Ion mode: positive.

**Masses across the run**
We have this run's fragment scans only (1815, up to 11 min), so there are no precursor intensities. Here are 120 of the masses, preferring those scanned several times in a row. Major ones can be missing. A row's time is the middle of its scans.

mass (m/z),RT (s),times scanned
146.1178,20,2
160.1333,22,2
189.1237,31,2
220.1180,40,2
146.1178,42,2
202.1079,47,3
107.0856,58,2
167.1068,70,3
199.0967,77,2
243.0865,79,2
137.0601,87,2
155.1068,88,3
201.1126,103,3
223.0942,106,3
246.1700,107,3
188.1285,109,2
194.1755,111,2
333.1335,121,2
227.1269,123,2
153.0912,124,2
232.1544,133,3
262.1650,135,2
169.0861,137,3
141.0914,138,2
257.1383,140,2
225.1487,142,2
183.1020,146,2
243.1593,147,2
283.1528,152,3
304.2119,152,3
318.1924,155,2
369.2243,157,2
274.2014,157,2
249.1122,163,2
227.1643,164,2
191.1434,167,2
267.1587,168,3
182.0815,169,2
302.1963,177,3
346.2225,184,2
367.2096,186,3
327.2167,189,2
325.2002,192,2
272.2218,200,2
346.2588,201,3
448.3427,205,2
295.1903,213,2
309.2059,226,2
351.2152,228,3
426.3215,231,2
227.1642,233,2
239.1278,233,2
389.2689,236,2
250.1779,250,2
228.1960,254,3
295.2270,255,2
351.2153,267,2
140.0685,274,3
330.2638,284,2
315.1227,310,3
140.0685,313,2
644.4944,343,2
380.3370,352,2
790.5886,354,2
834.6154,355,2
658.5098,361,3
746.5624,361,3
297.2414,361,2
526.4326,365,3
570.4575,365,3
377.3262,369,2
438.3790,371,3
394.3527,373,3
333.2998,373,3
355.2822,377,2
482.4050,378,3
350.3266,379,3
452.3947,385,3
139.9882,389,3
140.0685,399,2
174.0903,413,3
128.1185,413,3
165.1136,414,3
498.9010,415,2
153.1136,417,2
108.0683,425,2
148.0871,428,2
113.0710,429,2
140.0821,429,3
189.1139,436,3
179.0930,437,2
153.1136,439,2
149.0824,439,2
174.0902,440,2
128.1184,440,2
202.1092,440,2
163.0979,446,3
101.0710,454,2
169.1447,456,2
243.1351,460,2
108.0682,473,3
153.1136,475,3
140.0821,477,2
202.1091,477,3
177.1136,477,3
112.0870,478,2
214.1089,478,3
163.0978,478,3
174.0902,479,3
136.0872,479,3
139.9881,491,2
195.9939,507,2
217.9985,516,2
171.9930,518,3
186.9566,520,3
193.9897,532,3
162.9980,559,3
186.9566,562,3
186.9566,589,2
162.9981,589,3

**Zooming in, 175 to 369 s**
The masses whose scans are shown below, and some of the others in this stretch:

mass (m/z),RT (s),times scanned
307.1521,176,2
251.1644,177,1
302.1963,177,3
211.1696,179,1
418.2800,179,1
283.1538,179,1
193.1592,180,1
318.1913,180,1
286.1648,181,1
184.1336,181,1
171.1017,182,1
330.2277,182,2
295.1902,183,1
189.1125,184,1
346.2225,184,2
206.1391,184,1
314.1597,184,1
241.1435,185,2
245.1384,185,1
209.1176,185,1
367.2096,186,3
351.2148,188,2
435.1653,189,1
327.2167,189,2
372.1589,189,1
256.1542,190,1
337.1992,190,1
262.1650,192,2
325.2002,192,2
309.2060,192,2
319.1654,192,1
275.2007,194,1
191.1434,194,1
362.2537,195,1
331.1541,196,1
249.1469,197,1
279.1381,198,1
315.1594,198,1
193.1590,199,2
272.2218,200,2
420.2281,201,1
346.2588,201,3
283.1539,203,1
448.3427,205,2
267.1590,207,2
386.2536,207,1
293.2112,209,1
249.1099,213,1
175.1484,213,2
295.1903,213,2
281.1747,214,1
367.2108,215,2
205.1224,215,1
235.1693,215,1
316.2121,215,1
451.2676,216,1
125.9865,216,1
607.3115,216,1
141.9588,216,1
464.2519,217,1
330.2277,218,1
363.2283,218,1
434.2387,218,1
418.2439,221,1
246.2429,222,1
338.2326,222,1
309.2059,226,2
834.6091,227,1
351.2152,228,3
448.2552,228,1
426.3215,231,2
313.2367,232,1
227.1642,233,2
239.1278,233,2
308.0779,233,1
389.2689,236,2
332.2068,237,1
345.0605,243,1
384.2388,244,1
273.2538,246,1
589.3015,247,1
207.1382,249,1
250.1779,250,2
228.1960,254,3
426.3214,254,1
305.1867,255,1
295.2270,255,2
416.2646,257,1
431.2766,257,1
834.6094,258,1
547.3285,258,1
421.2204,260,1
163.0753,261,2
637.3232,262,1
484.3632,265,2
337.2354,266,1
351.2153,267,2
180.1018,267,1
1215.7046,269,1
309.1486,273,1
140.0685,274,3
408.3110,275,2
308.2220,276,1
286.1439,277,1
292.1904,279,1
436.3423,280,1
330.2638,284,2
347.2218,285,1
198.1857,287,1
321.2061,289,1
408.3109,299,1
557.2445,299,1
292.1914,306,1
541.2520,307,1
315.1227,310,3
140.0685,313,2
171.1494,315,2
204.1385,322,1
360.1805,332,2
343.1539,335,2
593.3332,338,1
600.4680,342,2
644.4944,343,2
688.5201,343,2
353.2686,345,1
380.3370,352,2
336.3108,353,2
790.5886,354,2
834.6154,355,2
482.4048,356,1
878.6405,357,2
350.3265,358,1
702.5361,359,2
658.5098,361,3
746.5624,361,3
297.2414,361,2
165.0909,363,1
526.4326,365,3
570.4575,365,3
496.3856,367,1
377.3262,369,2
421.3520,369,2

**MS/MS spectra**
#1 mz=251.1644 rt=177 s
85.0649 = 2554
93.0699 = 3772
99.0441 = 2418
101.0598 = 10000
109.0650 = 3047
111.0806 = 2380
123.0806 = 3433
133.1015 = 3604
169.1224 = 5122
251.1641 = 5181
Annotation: Ion formula C15H23O3+; adduct and structure open.
Peaks: 85.0649 C5H9O+; 93.0699 C7H9+; 99.0441 C5H7O2+; 101.0598 C5H9O2+; 109.0650 C7H9O+; 111.0806 C7H11O+; 123.0806 C8H11O+; 133.1015 C10H13+; 169.1224 C10H17O2+ (loss of C5H6O); 251.1641 C15H23O3+ precursor

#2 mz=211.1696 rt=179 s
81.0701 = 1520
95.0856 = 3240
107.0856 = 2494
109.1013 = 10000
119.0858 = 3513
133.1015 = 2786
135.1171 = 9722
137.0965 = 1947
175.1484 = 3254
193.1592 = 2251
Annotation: Ion formula C13H23O2+; adduct and structure open.
Peaks: 81.0701 C6H9+; 95.0856 C7H11+; 107.0856 C8H11+; 109.1013 C8H13+; 133.1015 C10H13+; 135.1171 C10H15+ (loss of C3H8O2); 137.0965 C9H13O+ (loss of C4H10O); 175.1484 C13H19+ (loss of 2 H2O); 193.1592 C13H21O+ (loss of H2O)

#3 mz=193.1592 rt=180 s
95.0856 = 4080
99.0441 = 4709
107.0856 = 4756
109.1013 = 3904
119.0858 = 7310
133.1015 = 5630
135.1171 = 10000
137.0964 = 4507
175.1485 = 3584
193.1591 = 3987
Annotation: Ion formula C13H21O+; adduct and structure open.
Peaks: 95.0856 C7H11+ (loss of C6H10O); 107.0856 C8H11+ (loss of C5H10O); 109.1013 C8H13+ (loss of C5H8O); 119.0858 C9H11+ (loss of C4H10O); 133.1015 C10H13+ (loss of C3H8O); 135.1171 C10H15+ (loss of C3H6O); 137.0964 C9H13O+ (loss of C4H8); 175.1485 C13H19+ (loss of H2O); 193.1591 C13H21O+ precursor

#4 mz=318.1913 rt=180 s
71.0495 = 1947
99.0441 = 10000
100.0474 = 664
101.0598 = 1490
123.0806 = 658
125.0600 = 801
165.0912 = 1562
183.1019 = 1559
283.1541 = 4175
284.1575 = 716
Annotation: C15H28NO6+; most likely C15H24O6 as [M+NH4]+. No structure assigned.
Peaks: 71.0495 C4H7O+; 99.0441 C5H7O2+; 101.0598 C5H9O2+; 123.0806 C8H11O+; 125.0600 C7H9O2+; 165.0912 C10H13O2+; 183.1019 C10H15O3+; 283.1541 C15H23O5+ (loss of H2O + NH3)

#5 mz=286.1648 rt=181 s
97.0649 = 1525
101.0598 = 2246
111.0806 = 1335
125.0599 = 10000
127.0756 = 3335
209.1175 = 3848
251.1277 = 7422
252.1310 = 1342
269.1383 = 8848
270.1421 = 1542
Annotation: C14H24NO5+; most likely C14H20O5 as [M+NH4]+. No structure assigned.
Peaks: 97.0649 C6H9O+; 101.0598 C5H9O2+; 111.0806 C7H11O+; 125.0599 C7H9O2+; 127.0756 C7H11O2+; 209.1175 C12H17O3+ (loss of C2H7NO2); 251.1277 C14H19O4+ (loss of H2O + NH3); 269.1383 C14H21O5+ (loss of NH3)

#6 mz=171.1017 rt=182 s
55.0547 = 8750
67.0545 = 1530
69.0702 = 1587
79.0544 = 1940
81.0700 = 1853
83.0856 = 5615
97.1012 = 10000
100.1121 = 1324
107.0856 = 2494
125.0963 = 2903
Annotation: Ion formula C9H15O3+; adduct and structure open. Likely class: Lactones.
Peaks: 55.0547 C4H7+; 67.0545 C5H7+; 69.0702 C5H9+; 79.0544 C6H7+ (loss of C3H8O3); 81.0700 C6H9+ (loss of C3H6O3); 83.0856 C6H11+ (loss of C3H4O3); 97.1012 C7H13+ (loss of C2H2O3); 107.0856 C8H11+ (loss of CH2O2 + H2O); 125.0963 C8H13O+ (loss of CH2O2)

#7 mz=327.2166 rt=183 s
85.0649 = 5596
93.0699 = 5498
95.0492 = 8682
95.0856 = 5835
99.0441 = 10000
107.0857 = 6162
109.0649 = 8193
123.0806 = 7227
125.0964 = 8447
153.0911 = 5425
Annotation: Ion formula C18H31O5+; adduct and structure open.
Peaks: 85.0649 C5H9O+; 93.0699 C7H9+; 95.0492 C6H7O+; 95.0856 C7H11+; 99.0441 C5H7O2+; 107.0857 C8H11+; 109.0649 C7H9O+; 123.0806 C8H11O+; 125.0964 C8H13O+; 153.0911 C9H13O2+

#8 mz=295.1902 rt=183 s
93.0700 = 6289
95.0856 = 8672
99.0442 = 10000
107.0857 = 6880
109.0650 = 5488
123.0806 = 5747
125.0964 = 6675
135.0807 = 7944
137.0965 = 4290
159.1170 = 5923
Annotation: C17H27O4+; most likely C17H26O4 as [M+H]+. No structure assigned.
Peaks: 93.0700 C7H9+; 95.0856 C7H11+; 99.0442 C5H7O2+; 107.0857 C8H11+; 109.0650 C7H9O+; 123.0806 C8H11O+; 125.0964 C8H13O+; 135.0807 C9H11O+; 137.0965 C9H13O+; 159.1170 C12H15+

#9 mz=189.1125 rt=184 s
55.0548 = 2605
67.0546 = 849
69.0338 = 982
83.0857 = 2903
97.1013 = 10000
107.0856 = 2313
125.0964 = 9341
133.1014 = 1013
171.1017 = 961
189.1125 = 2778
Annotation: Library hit: Azelaic acid; C9H16O4; [M+H]+; O=C(O)CCCCCCCC(=O)O. Lipid shorthand: FA 9:1;O2. Regioisomers cannot be ruled out by MS2.
Peaks: 55.0548 C4H7+; 67.0546 C5H7+; 69.0338 C4H5O+; 83.0857 C6H11+; 97.1013 C7H13+ (loss of C2H4O4); 107.0856 C8H11+; 125.0964 C8H13O+ (loss of CH2O2 + H2O); 171.1017 C9H15O3+ (loss of H2O); 189.1125 C9H17O4+ precursor

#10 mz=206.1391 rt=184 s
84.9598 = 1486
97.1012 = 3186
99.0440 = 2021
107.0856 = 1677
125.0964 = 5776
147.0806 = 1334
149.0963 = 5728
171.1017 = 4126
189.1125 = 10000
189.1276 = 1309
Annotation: Appears at about the same time as scan 9, and the two masses fit one molecule, C9H16O4, as [M+H]+ there and [M+NH4]+ here. That would make the ion C9H20NO4+.
Peaks: 97.1012 C7H13+; 99.0440 C5H7O2+; 107.0856 C8H11+; 125.0964 C8H13O+; 171.1017 C9H15O3+ (loss of H2O + NH3); 189.1125 C9H17O4+ (loss of NH3)
Possible structures for C9H16O4 [M+NH4]+ (probability): 0.24 Azelaic acid, O=C(O)CCCCCCCC(=O)O; 0.76 none of these

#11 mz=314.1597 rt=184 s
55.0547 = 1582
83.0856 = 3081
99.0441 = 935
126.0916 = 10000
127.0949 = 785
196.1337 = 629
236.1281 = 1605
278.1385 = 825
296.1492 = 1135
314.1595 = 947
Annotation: Ion formula C15H24NO6+; adduct and structure open. Likely class: Carboxylic acids and derivatives.
Peaks: 55.0547 C4H7+; 83.0856 C6H11+; 99.0441 C5H7O2+; 126.0916 C7H12NO+; 196.1337 C11H18NO2+; 236.1281 C13H18NO3+ (loss of C2H6O3); 278.1385 C15H20NO4+ (loss of 2 H2O); 296.1492 C15H22NO5+ (loss of H2O); 314.1595 C15H24NO6+ precursor

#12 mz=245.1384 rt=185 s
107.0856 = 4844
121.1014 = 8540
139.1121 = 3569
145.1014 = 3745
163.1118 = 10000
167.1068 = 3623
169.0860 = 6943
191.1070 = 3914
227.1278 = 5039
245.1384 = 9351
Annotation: Ion formula C12H21O5+; adduct and structure open.
Peaks: 107.0856 C8H11+; 121.1014 C9H13+; 139.1121 C9H15O+; 145.1014 C11H13+; 163.1118 C11H15O+; 167.1068 C10H15O2+ (loss of C2H6O3); 169.0860 C9H13O3+ (loss of C3H8O2); 191.1070 C12H15O2+ (loss of 3 H2O); 227.1278 C12H19O4+ (loss of H2O); 245.1384 C12H21O5+ precursor

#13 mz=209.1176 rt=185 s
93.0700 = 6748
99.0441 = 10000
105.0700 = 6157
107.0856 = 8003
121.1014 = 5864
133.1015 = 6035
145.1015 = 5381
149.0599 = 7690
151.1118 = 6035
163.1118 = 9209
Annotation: Ion formula C12H17O3+; adduct and structure open.
Peaks: 93.0700 C7H9+; 99.0441 C5H7O2+; 105.0700 C8H9+; 107.0856 C8H11+; 121.1014 C9H13+ (loss of C3H4O3); 133.1015 C10H13+ (loss of C2H4O3); 145.1015 C11H13+ (loss of CH2O2 + H2O); 149.0599 C9H9O2+ (loss of C3H8O); 151.1118 C10H15O+ (loss of C2H2O2); 163.1118 C11H15O+ (loss of CH2O2)

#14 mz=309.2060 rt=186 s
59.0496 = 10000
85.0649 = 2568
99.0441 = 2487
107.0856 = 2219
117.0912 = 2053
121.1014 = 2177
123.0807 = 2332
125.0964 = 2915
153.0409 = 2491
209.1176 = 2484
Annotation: Ion formula C18H29O4+; adduct and structure open.
Peaks: 59.0496 C3H7O+; 85.0649 C5H9O+; 99.0441 C5H7O2+; 107.0856 C8H11+; 117.0912 C6H13O2+; 121.1014 C9H13+; 123.0807 C8H11O+; 125.0964 C8H13O+; 209.1176 C12H17O3+

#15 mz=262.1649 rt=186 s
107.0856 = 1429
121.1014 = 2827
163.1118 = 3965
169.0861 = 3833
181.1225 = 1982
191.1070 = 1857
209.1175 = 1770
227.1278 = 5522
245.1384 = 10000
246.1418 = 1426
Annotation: C12H24NO5+; most likely C12H20O5 as [M+NH4]+. No structure assigned.
Peaks: 107.0856 C8H11+; 121.1014 C9H13+; 163.1118 C11H15O+; 169.0861 C9H13O3+; 181.1225 C11H17O2+; 191.1070 C12H15O2+; 209.1175 C12H17O3+ (loss of 2 H2O + NH3); 227.1278 C12H19O4+ (loss of H2O + NH3); 245.1384 C12H21O5+ (loss of NH3)

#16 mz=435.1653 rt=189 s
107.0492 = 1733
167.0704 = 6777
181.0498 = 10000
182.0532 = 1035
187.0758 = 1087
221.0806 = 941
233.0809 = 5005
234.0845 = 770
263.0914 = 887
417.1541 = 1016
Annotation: C22H27O9+; most likely C22H26O9 as [M+H]+. No structure assigned. Likely class: Furanoid lignans.
Peaks: 107.0492 C7H7O+; 167.0704 C9H11O3+; 181.0498 C9H9O4+; 187.0758 C12H11O2+; 221.0806 C12H13O4+; 233.0809 C13H13O4+; 263.0914 C14H15O5+; 417.1541 C22H25O8+ (loss of H2O)
Possible structures for C22H26O9 [M+H]+ (probability): 0.49 Ciwujiatone, COc1cc(C(=O)C2COC(c3cc(OC)c(O)c(OC)c3)C2CO)cc(OC)c1O; 0.51 none of these

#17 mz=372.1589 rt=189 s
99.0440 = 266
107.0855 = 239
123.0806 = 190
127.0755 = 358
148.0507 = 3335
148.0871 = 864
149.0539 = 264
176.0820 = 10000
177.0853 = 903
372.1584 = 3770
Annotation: C19H22ClN5O, seen as [M+H]+; assigned to Trazodone, O=c1n(CCCN2CCN(c3cccc(Cl)c3)CC2)nc2ccccn12.
Peaks: 148.0507 C7H6N3O+ (*Cn1nc2ccccn2c1=O); 148.0871 C8H10N3+; 176.0820 C9H10N3O+ (*CCCn1nc2ccccn2c1=O); 372.1584 C19H23ClN5O+ precursor
Possible structures for C19H22ClN5O [M+H]+ (probability): 0.97 Trazodone, O=c1n(CCCN2CCN(c3cccc(Cl)c3)CC2)nc2ccccn12; 0.03 none of these

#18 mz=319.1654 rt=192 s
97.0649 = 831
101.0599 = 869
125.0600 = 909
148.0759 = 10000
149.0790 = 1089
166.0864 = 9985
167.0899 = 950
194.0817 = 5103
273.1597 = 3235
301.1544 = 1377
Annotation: C17H23N2O4+; most likely C17H22N2O4 as [M+H]+. No structure assigned.
Peaks: 97.0649 C6H9O+; 101.0599 C5H9O2+; 125.0600 C7H9O2+; 148.0759 C9H10NO+; 166.0864 C9H12NO2+; 194.0817 C10H12NO3+; 273.1597 C16H21N2O2+ (loss of CH2O2); 301.1544 C17H21N2O3+ (loss of H2O)

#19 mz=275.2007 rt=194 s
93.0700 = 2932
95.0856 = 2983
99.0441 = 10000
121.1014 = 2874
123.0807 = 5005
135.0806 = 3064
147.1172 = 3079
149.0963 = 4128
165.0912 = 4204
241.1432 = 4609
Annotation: Ion formula C18H27O2+; adduct and structure open.
Peaks: 93.0700 C7H9+; 95.0856 C7H11+; 99.0441 C5H7O2+; 121.1014 C9H13+; 123.0807 C8H11O+; 135.0806 C9H11O+; 147.1172 C11H15+; 149.0963 C10H13O+; 165.0912 C10H13O2+

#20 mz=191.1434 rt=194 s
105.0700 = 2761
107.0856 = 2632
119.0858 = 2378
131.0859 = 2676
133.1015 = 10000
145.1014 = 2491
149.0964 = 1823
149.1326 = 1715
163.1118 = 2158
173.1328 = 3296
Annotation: Ion formula C13H19O+; adduct and structure open.
Peaks: 105.0700 C8H9+ (loss of C5H10O); 107.0856 C8H11+ (loss of C5H8O); 119.0858 C9H11+ (loss of C4H8O); 131.0859 C10H11+ (loss of C3H8O); 133.1015 C10H13+ (loss of C3H6O); 145.1014 C11H13+ (loss of C2H6O); 149.0964 C10H13O+ (loss of C3H6); 149.1326 C11H17+ (loss of C2H2O); 163.1118 C11H15O+ (loss of C2H4); 173.1328 C13H17+ (loss of H2O)

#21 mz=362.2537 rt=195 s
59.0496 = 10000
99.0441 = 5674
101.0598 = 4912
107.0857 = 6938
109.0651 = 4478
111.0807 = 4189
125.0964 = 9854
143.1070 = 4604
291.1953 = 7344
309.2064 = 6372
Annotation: C18H36NO6+; most likely C18H32O6 as [M+NH4]+. No structure assigned.
Peaks: 59.0496 C3H7O+; 99.0441 C5H7O2+; 101.0598 C5H9O2+; 107.0857 C8H11+; 109.0651 C7H9O+; 111.0807 C7H11O+; 125.0964 C8H13O+; 143.1070 C8H15O2+; 291.1953 C18H27O3+; 309.2064 C18H29O4+ (loss of 2 H2O + NH3)
Possible structures for C18H32O6 [M+NH4]+ (probability): 0.06 delta14-10-PhytoF, CCC(O)C=CC1OC(C(O)CCCCCCCC(=O)O)CC1O; 0.05 delta14-9-PhytoF, CCC(O)C=CC(O)C1CC(O)C(CCCCCCCC(=O)O)O1; 0.04 FA 18:2+4O, CCC(O)C1CC(O)C(C=CC(O)CCCCCCCC(=O)O)O1; 0.85 none of these

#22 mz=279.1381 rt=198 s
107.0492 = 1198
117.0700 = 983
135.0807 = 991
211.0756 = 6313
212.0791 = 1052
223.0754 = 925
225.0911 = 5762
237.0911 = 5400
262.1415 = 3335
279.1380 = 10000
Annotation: Ion formula C19H19O2+; adduct and structure open.
Peaks: 107.0492 C7H7O+; 117.0700 C9H9+; 135.0807 C9H11O+; 211.0756 C14H11O2+ (loss of C5H8); 223.0754 C15H11O2+ (loss of C4H8); 225.0911 C15H13O2+ (loss of C4H6); 237.0911 C16H13O2+ (loss of C3H6); 279.1380 C19H19O2+ precursor

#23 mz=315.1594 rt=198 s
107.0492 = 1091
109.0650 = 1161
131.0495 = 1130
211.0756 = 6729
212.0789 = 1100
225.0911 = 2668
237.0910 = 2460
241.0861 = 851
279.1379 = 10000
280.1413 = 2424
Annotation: Ion formula C19H23O4+; adduct and structure open.
Peaks: 107.0492 C7H7O+; 109.0650 C7H9O+; 131.0495 C9H7O+; 211.0756 C14H11O2+; 225.0911 C15H13O2+ (loss of C4H10O2); 237.0910 C16H13O2+; 241.0861 C15H13O3+ (loss of C4H10O); 279.1379 C19H19O2+ (loss of 2 H2O)

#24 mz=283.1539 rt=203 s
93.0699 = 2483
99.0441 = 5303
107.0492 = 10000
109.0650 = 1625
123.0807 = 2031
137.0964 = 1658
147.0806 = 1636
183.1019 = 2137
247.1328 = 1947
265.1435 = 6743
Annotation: Ion formula C15H23O5+; adduct and structure open.
Peaks: 93.0699 C7H9+; 99.0441 C5H7O2+; 107.0492 C7H7O+; 109.0650 C7H9O+; 123.0807 C8H11O+; 137.0964 C9H13O+; 147.0806 C10H11O+; 183.1019 C10H15O3+; 247.1328 C15H19O3+ (loss of 2 H2O); 265.1435 C15H21O4+ (loss of H2O)

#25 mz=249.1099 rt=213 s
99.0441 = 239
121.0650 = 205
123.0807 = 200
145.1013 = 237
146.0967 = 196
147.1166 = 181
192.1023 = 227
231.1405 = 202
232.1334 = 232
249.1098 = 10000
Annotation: Ion formula probably C12H18NaO4+.
Peaks: 99.0441 C5H7O2+; 121.0650 C8H9O+; 123.0807 C8H11O+; 145.1013 C11H13+; 147.1166 C11H15+; 249.1098 C12H18NaO4+ precursor

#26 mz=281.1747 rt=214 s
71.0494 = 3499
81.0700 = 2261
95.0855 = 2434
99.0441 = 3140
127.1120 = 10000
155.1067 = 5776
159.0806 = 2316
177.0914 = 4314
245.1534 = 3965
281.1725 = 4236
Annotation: Ion formula C16H25O4+; adduct and structure open.
Peaks: 71.0494 C4H7O+; 81.0700 C6H9+; 95.0855 C7H11+; 99.0441 C5H7O2+; 127.1120 C8H15O+; 155.1067 C9H15O2+; 177.0914 C11H13O2+; 245.1534 C16H21O2+ (loss of 2 H2O); 281.1725 C16H25O4+ precursor

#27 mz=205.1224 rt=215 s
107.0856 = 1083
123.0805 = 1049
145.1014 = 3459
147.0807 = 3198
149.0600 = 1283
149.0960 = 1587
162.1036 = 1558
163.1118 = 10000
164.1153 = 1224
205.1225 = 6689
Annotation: Ion formula C13H17O2+; adduct and structure open.
Peaks: 107.0856 C8H11+ (loss of C5H6O2); 123.0805 C8H11O+ (loss of C5H6O); 145.1014 C11H13+ (loss of C2H4O2); 147.0807 C10H11O+ (loss of C3H6O); 149.0600 C9H9O2+ (loss of C4H8); 149.0960 C10H13O+ (loss of C3H4O); 162.1036 C11H14O+•; 163.1118 C11H15O+ (loss of C2H2O); 205.1225 C13H17O2+ precursor

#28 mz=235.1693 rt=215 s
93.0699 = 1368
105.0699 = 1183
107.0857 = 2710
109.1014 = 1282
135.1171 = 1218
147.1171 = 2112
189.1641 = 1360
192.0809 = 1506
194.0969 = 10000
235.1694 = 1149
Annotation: C15H23O2+; most likely C15H22O2 as [M+H]+. No structure assigned.
Peaks: 93.0699 C7H9+; 105.0699 C8H9+; 107.0857 C8H11+; 109.1014 C8H13+; 135.1171 C10H15+; 147.1171 C11H15+ (loss of C4H8O2); 189.1641 C14H21+ (loss of CH2O2); 235.1694 C15H23O2+ precursor

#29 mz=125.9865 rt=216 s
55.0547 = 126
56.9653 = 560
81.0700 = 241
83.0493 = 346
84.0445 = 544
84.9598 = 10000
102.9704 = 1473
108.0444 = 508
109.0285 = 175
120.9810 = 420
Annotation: Probably not a sample metabolite as such: calcium adduct ion, CaC3H4NO2+.

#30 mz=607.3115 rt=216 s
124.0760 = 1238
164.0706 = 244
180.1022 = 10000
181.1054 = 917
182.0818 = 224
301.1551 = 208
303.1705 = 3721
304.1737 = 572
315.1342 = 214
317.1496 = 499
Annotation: Ion formula probably C33H43N4O7+. Likely class: Tetrapyrroles and derivatives.
Peaks: 124.0760 C7H10NO+; 180.1022 C10H14NO2+; 303.1705 C17H23N2O3+; 317.1496 C17H21N2O4+

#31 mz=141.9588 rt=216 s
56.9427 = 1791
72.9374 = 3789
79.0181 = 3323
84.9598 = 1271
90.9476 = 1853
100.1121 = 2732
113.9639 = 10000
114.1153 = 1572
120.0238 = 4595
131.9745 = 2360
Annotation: Probably not a sample metabolite as such: iron adduct ion, FeC3H4NO2+.

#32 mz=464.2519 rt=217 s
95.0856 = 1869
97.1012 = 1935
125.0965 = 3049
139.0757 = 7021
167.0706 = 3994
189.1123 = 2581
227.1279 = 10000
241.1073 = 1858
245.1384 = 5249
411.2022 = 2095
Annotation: Fragments with one fitting formula: 167.0706 C9H11O3+, 139.0757 C8H11O2+, 125.0965 C8H13O+, 97.1012 C7H13+, 95.0856 C7H11+.

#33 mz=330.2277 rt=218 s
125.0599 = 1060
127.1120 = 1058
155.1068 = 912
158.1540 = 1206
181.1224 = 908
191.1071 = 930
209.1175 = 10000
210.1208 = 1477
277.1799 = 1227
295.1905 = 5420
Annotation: C17H32NO5+; most likely C17H28O5 as [M+NH4]+. No structure assigned. Much of the strong signal is not assigned to this ion.

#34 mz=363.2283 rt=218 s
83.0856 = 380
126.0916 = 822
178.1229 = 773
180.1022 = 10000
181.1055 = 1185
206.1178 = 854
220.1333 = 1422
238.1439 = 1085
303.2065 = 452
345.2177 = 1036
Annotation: C20H31N2O4+; most likely C20H30N2O4 as [M+H]+. No structure assigned. A better scan would help confirm this.
Peaks: 126.0916 C7H12NO+; 178.1229 C11H16NO+; 180.1022 C10H14NO2+; 206.1178 C12H16NO2+; 220.1333 C13H18NO2+; 238.1439 C13H20NO3+; 303.2065 C18H27N2O2+ (loss of C2H4O2); 345.2177 C20H29N2O3+ (loss of H2O)

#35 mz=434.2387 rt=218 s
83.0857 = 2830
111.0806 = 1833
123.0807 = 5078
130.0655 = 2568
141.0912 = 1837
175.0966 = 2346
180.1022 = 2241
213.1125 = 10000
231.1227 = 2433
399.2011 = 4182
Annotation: Ion formula C20H36NO9+; adduct and structure open.
Peaks: 83.0857 C6H11+; 111.0806 C7H11O+; 123.0807 C8H11O+; 141.0912 C8H13O2+; 175.0966 C8H15O4+; 180.1022 C10H14NO2+; 213.1125 C11H17O4+; 231.1227 C11H19O5+; 399.2011 C20H31O8+ (loss of H2O + NH3)

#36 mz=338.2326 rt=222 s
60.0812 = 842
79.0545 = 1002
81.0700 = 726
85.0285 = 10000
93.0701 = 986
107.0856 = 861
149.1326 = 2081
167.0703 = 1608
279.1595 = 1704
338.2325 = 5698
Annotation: CAR 12:3, C19H31NO4, [M+H]+; acylcarnitine by its class-specific fragments. Double-bond position and branching are not determined.
Peaks: 60.0812 C3H10N+; 79.0545 C6H7+; 81.0700 C6H9+; 85.0285 C4H5O2+; 93.0701 C7H9+; 107.0856 C8H11+; 149.1326 C11H17+; 167.0703 C9H11O3+; 279.1595 C16H23O4+ (loss of C3H9N); 338.2325 C19H32NO4+ precursor

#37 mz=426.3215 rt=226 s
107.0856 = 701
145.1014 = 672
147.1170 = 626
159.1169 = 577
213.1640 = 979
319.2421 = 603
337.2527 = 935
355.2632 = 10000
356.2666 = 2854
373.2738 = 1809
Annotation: Putatively cholic acid (C24H40O5, [M+NH4]+): CC(CCC(=O)O)C1CCC2C3C(O)CC4CC(O)CCC4(C)C3CC(O)C12C.
Peaks: 107.0856 C8H11+; 145.1014 C11H13+; 147.1170 C11H15+; 159.1169 C12H15+; 213.1640 C16H21+; 337.2527 C24H33O+; 355.2632 C24H35O2+; 373.2738 C24H37O3+ (loss of 2 H2O + NH3)

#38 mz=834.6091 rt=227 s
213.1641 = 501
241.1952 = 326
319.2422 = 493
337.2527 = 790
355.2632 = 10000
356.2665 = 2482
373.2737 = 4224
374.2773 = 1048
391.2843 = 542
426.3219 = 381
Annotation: Elutes with scan 37, and the two masses fit one molecule, C24H40O5, as [M+NH4]+ there and [2M+NH4]+ here. The ion is then C48H84NO10+.
Peaks: 213.1641 C16H21+; 319.2422 C24H31+; 337.2527 C24H33O+; 355.2632 C24H35O2+; 373.2737 C24H37O3+; 391.2843 C24H39O4+

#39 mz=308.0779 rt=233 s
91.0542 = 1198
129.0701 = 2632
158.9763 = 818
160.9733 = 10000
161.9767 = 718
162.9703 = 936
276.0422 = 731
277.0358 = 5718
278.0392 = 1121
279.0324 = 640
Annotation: Precursor loses CH5N to 277.0358. Fragments with one fitting formula: 129.0701 C10H9+, 91.0542 C7H7+.

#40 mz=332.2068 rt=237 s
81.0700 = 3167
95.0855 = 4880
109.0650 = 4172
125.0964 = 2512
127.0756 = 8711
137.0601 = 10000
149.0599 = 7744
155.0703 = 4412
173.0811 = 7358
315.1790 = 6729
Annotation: C16H30NO6+; most likely C16H26O6 as [M+NH4]+. No structure assigned.
Peaks: 81.0700 C6H9+; 95.0855 C7H11+; 109.0650 C7H9O+; 125.0964 C8H13O+; 127.0756 C7H11O2+; 137.0601 C8H9O2+; 149.0599 C9H9O2+; 155.0703 C8H11O3+; 173.0811 C8H13O4+

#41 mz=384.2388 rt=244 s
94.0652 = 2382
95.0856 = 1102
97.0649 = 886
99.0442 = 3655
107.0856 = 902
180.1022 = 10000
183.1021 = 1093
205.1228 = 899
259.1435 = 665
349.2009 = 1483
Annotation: Ion formula C20H34NO6+; adduct and structure open.
Peaks: 95.0856 C7H11+; 97.0649 C6H9O+; 99.0442 C5H7O2+; 107.0856 C8H11+; 180.1022 C10H14NO2+; 183.1021 C10H15O3+; 205.1228 C13H17O2+; 349.2009 C20H29O5+ (loss of H2O + NH3)

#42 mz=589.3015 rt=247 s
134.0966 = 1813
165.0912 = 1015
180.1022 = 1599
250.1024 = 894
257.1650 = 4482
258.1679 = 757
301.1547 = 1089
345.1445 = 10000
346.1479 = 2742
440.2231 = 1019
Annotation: C33H41N4O6+; most likely C33H40N4O6 as [M+H]+. No structure assigned.
Peaks: 134.0966 C9H12N+; 165.0912 C10H13O2+; 180.1022 C10H14NO2+; 257.1650 C16H21N2O+; 301.1547 C17H21N2O3+; 345.1445 C18H21N2O5+; 440.2231 C29H30NO3+
Possible structures for C33H40N4O6 [M+H]+ (probability): 0.33 C=CC1=C(C)C(=O)NC1Cc1[nH]c(Cc2[nH]c3c(c2C)C(=O)CC3=C2NC(C(=O)O)C(C)C2CCC(=O)O)c(CC)c1C; 0.08 C=CC1=C(C)C(=O)NC1Cc1[nH]c(Cc2[nH]c3c(c2C)C(=O)CC3=C2NC(CC(=O)O)C(C)C2CC(=O)O)c(CC)c1C; 0.06 CC=C1C(Cc2[nH]c(Cc3[nH]c(CC4=NC(=O)C(CC)=C4C)c(C)c3CCC(=O)O)c(CCC(=O)O)c2C)=NC(=O)C1C; 0.53 none of these

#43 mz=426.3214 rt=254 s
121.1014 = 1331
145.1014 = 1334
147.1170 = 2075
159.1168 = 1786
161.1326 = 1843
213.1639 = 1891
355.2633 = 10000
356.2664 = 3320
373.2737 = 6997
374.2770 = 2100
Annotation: cholic acid, CC(CCC(=O)O)C1CCC2C3C(O)CC4CC(O)CCC4(C)C3CC(O)C12C or a close isomer (C24H40O5, [M+NH4]+).
Peaks: 121.1014 C9H13+; 145.1014 C11H13+; 147.1170 C11H15+; 159.1168 C12H15+; 161.1326 C12H17+; 213.1639 C16H21+; 355.2633 C24H35O2+; 373.2737 C24H37O3+ (loss of 2 H2O + NH3)
Possible structures for C24H40O5 [M+NH4]+ (probability): 0.45 cholic acid, CC(CCC(=O)O)C1CCC2C3C(O)CC4CC(O)CCC4(C)C3CC(O)C12C; 0.10 Muricholic acid, CC(CCC(=O)O)C1CCC2C3C(O)C(O)C4CC(O)CCC4(C)C3CCC12C; 0.07 CC(CCC(=O)O)C1C(O)CC2C3C(O)CC4CCCCC4(C)C3CC(O)C21C; 0.05 CC(CCC(=O)O)C1CC(O)C2C3CCC4CC(O)CCC4(C)C3C(O)CC12C; 0.04 1,3,12-Trihydroxycholan-24-oic acid, CC(CCC(=O)O)C1CCC2C3CCC4CC(O)CC(O)C4(C)C3CC(O)C12C; 0.29 none of these

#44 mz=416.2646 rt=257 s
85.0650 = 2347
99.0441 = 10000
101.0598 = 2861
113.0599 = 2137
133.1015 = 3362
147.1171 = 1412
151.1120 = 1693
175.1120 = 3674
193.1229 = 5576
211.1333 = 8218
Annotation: Ion formula C21H38NO7+; adduct and structure open.
Peaks: 85.0650 C5H9O+; 99.0441 C5H7O2+; 101.0598 C5H9O2+; 113.0599 C6H9O2+; 133.1015 C10H13+; 147.1171 C11H15+; 151.1120 C10H15O+; 175.1120 C12H15O+; 193.1229 C12H17O2+; 211.1333 C12H19O3+

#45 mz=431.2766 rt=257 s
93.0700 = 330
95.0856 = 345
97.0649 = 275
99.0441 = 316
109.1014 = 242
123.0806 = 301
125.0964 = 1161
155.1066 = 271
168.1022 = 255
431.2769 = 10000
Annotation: Appears at about the same time as scan 43, and the two masses fit one molecule, C24H40O5, as [M+NH4]+ there and [M+Na]+ here. So this ion is probably C24H40NaO5+.
Peaks: 93.0700 C7H9+; 95.0856 C7H11+; 97.0649 C6H9O+; 99.0441 C5H7O2+; 109.1014 C8H13+; 123.0806 C8H11O+; 125.0964 C8H13O+; 155.1066 C9H15O2+; 431.2769 C24H40NaO5+ precursor

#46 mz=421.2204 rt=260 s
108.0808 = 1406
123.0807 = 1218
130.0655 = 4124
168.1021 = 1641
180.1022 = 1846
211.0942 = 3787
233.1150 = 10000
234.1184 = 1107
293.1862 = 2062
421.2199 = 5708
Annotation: C21H34NaO7+; most likely C21H34O7 as [M+Na]+. No structure assigned.
Peaks: 123.0807 C8H11O+; 211.0942 C9H16NaO4+; 233.1150 C12H18NaO3+; 421.2199 C21H34NaO7+ precursor

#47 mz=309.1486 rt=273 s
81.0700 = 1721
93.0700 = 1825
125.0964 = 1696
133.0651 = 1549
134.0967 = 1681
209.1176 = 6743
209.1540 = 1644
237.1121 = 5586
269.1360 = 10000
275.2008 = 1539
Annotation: Ion formula probably C20H21O3+. A better scan would help confirm this.
Peaks: 81.0700 C6H9+; 93.0700 C7H9+; 125.0964 C8H13O+; 133.0651 C9H9O+; 209.1176 C12H17O3+

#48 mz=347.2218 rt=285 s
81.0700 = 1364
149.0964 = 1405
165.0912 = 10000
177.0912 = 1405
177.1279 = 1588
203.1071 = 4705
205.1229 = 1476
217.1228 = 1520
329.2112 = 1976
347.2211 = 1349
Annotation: Ion formula C21H31O4+; adduct and structure open.
Peaks: 81.0700 C6H9+; 149.0964 C10H13O+; 165.0912 C10H13O2+; 177.0912 C11H13O2+; 177.1279 C12H17O+; 203.1071 C13H15O2+; 205.1229 C13H17O2+; 217.1228 C14H17O2+; 329.2112 C21H29O3+ (loss of H2O); 347.2211 C21H31O4+ precursor

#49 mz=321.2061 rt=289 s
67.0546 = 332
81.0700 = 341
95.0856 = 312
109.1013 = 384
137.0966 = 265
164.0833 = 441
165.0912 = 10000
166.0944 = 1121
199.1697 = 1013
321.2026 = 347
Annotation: Level 3: C19H28O4 | [M+H]+ | 5'-Carboxy-alpha-chromanol or isomer | CC1(CCCC(C)C(=O)O)CCc2c(C)c(O)c(C)c(C)c2O1. Compound class: Benzopyrans.
Peaks: 67.0546 C5H7+; 81.0700 C6H9+; 95.0856 C7H11+; 109.1013 C8H13+; 137.0966 C9H13O+; 165.0912 C10H13O2+; 321.2026 C19H29O4+ precursor

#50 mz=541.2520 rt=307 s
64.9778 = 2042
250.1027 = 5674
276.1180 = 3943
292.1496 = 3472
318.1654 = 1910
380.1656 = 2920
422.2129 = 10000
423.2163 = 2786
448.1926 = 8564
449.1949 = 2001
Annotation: Ion formula C33H34FN2O4+; adduct and structure open. Likely class: Pyrroles.
Peaks: 250.1027 C17H13FN+; 276.1180 C19H15FN+; 292.1496 C20H19FN+; 318.1654 C22H21FN+

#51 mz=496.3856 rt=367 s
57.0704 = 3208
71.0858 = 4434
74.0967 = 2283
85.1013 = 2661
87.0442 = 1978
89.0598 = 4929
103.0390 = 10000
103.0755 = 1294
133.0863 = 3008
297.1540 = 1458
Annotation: Ion formula C25H54NO8+; adduct and structure open.
Peaks: 57.0704 C4H9+; 71.0858 C5H11+; 85.1013 C6H13+; 87.0442 C4H7O2+; 89.0598 C4H9O2+; 103.0390 C4H7O3+; 103.0755 C5H11O2+; 133.0863 C6H13O3+; 297.1540 C12H25O8+

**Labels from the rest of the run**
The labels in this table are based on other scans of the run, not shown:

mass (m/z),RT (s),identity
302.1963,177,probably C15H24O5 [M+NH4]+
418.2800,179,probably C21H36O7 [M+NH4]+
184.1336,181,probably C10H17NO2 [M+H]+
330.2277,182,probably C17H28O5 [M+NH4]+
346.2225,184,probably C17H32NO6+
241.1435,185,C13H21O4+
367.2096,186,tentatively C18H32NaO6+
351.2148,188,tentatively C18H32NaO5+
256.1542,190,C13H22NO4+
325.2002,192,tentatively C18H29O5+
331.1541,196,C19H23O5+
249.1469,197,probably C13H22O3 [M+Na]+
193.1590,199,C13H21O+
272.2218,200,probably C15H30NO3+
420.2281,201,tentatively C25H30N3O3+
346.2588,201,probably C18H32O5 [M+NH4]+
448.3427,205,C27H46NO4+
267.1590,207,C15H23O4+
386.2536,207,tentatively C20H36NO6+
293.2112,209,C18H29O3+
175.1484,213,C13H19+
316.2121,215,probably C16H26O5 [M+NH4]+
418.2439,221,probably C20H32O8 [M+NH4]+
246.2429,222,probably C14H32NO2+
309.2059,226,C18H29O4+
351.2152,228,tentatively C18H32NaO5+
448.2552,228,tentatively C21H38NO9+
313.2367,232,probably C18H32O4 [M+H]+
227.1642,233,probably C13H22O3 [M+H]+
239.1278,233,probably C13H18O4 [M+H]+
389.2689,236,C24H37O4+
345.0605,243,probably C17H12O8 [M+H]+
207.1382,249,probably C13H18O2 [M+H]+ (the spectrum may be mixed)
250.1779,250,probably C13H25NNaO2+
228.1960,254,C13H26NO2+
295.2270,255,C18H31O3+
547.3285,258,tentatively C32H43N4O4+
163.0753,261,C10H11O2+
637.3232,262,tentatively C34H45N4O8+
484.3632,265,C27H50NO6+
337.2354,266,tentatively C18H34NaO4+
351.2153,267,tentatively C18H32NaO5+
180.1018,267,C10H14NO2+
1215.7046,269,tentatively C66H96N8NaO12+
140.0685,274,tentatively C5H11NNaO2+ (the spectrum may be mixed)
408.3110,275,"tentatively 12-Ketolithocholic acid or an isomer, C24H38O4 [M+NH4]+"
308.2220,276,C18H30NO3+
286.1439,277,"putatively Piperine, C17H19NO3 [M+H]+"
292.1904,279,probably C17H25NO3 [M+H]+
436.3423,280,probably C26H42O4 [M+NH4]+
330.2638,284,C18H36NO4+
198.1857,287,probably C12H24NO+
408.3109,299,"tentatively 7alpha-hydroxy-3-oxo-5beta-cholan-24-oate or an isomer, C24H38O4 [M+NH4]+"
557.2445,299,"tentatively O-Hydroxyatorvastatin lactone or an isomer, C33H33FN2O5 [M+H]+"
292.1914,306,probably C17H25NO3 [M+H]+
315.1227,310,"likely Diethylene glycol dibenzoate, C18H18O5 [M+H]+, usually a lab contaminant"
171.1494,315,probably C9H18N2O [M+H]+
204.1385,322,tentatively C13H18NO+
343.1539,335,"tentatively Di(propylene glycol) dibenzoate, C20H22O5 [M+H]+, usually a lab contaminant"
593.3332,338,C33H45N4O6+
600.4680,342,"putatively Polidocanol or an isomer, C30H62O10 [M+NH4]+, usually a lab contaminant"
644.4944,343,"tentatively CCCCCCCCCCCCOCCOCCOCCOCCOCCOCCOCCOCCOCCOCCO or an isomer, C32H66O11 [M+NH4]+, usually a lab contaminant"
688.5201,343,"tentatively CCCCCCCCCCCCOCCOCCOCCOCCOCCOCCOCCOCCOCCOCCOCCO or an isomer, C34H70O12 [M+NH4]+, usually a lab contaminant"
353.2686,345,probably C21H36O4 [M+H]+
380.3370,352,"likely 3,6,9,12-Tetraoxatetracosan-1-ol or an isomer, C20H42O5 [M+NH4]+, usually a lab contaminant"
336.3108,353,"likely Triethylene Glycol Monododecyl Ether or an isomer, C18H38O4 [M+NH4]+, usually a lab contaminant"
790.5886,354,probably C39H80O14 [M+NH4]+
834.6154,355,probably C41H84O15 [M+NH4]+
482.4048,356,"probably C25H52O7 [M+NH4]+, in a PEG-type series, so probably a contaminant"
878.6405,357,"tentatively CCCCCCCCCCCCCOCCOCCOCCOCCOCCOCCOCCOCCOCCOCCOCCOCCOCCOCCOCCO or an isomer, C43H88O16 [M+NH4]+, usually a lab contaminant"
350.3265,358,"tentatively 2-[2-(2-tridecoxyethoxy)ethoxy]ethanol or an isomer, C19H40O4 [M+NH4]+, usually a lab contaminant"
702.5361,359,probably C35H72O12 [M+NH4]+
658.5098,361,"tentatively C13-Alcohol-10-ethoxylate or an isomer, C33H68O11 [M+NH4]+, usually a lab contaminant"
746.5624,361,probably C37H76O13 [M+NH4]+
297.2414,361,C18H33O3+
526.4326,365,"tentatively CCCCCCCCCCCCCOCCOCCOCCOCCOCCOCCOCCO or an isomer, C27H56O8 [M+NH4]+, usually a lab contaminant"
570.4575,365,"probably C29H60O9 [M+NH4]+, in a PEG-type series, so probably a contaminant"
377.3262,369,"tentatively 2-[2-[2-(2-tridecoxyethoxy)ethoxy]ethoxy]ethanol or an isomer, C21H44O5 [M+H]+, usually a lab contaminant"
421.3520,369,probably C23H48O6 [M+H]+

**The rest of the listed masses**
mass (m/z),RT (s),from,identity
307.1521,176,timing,probably [M+Na]+ of the molecule that gives 302.1963 (C15H24O5)
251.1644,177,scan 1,C15H23O3+
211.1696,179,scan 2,C13H23O2+
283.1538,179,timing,probably [M+H-H2O]+ of the molecule that gives 318.1913 (C15H24O6)
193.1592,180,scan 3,C13H21O+
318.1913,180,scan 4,probably C15H24O6 [M+NH4]+
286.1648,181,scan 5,probably C14H20O5 [M+NH4]+
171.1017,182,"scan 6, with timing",probably [M+H-H2O]+ of the molecule that gives 189.1125 (putatively Azelaic acid)
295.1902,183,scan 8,probably C17H26O4 [M+H]+
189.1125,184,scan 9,"putatively Azelaic acid, C9H16O4 [M+H]+"
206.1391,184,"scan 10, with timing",probably [M+NH4]+ of the molecule that gives 189.1125 (putatively Azelaic acid)
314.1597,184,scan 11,C15H24NO6+
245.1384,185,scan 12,C12H21O5+
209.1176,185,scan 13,C12H17O3+
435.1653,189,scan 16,probably C22H26O9 [M+H]+
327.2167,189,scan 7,C18H31O5+
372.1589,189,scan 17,"Trazodone, C19H22ClN5O [M+H]+"
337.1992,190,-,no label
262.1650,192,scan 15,probably C12H20O5 [M+NH4]+
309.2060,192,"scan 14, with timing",probably [M+H-2H2O]+ of the molecule that gives 362.2537 (C18H32O6)
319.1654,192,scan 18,probably C17H22N2O4 [M+H]+
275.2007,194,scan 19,C18H27O2+
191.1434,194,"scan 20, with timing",probably [M+H-2H2O]+ of the molecule that gives 249.1469 (C13H22O3)
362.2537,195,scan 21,probably C18H32O6 [M+NH4]+
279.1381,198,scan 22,C19H19O2+
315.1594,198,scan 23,C19H23O4+
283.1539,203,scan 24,C15H23O5+
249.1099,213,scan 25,tentatively C12H18NaO4+
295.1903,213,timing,probably [M+H-H2O]+ of the molecule that gives 330.2277 (C17H28O5)
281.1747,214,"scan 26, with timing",probably [M+H-H2O]+ of the molecule that gives 316.2121 (C16H26O5)
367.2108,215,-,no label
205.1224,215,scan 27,C13H17O2+
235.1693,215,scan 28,probably C15H22O2 [M+H]+
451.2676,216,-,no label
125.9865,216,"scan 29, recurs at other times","probably a calcium adduct ion (perhaps background, or a peak's tail)"
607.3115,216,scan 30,tentatively C33H43N4O7+
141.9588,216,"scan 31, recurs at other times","probably an iron adduct ion (perhaps background, or a peak's tail)"
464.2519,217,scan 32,no label
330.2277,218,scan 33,probably C17H28O5 [M+NH4]+ (the spectrum may be mixed)
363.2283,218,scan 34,probably C20H30N2O4 [M+H]+
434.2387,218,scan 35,C20H36NO9+
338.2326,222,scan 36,"CAR 12:3, C19H31NO4 [M+H]+"
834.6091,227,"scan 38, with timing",probably [2M+NH4]+ of the molecule that gives 426.3215 (putatively cholic acid)
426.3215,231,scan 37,"putatively cholic acid, C24H40O5 [M+NH4]+"
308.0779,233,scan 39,no label
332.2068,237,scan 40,probably C16H26O6 [M+NH4]+
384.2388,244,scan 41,C20H34NO6+
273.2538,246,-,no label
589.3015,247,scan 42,probably C33H40N4O6 [M+H]+
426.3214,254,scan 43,"cholic acid or an isomer, C24H40O5 [M+NH4]+"
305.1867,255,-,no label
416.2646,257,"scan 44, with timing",probably [M+NH4]+ of the molecule that gives 421.2204 (C21H34O7)
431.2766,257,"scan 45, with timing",probably [M+Na]+ of the molecule that gives 426.3214 (cholic acid or an isomer)
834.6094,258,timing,probably [2M+NH4]+ of the molecule that gives 426.3214 (cholic acid or an isomer)
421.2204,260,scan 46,probably C21H34O7 [M+Na]+
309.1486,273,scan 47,tentatively C20H21O3+
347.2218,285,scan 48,C21H31O4+
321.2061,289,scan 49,"tentatively 5'-Carboxy-alpha-chromanol or an isomer, C19H28O4 [M+H]+"
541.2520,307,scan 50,C33H34FN2O4+
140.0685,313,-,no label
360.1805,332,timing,"probably [M+NH4]+ of the molecule that gives 343.1539 (tentatively Di(propylene glycol) dibenzoate), usually a lab contaminant"
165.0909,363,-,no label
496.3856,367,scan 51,C25H54NO8+

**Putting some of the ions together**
- At 177 s, 2 masses probably come from one molecule, C15H24O5: 302.1963 [M+NH4]+ and 307.1521 [M+Na]+.
- At 180 s, 2 masses probably come from one molecule, C15H24O6: 318.1913 [M+NH4]+ and 283.1538 [M+H-H2O]+.
- At 184 s, 3 masses probably come from one molecule, putatively Azelaic acid (C9H16O4): 189.1125 [M+H]+, 206.1391 [M+NH4]+ and 171.1017 [M+H-H2O]+.
- At 195 s, 2 masses probably come from one molecule, C18H32O6: 362.2537 [M+NH4]+ and 309.2060 [M+H-2H2O]+.
- At 197 s, 2 masses probably come from one molecule, C13H22O3: 249.1469 [M+Na]+ and 191.1434 [M+H-2H2O]+.
- At 215 s, 2 masses probably come from one molecule, C16H26O5: 316.2121 [M+NH4]+ and 281.1747 [M+H-H2O]+.
- At 218 s, 2 masses probably come from one molecule, C17H28O5: 330.2277 [M+NH4]+ and 295.1903 [M+H-H2O]+.
- At 231 s, 2 masses probably come from one molecule, putatively cholic acid (C24H40O5): 426.3215 [M+NH4]+ and 834.6091 [2M+NH4]+.
- At 254 s, 3 masses probably come from one molecule, cholic acid or an isomer (C24H40O5): 426.3214 [M+NH4]+, 431.2766 [M+Na]+ and 834.6094 [2M+NH4]+.
- At 260 s, 2 masses probably come from one molecule, C21H34O7: 421.2204 [M+Na]+ and 416.2646 [M+NH4]+.
- At 335 s, 2 masses probably come from one molecule, tentatively Di(propylene glycol) dibenzoate (C20H22O5), usually a lab contaminant: 343.1539 [M+H]+ and 360.1805 [M+NH4]+.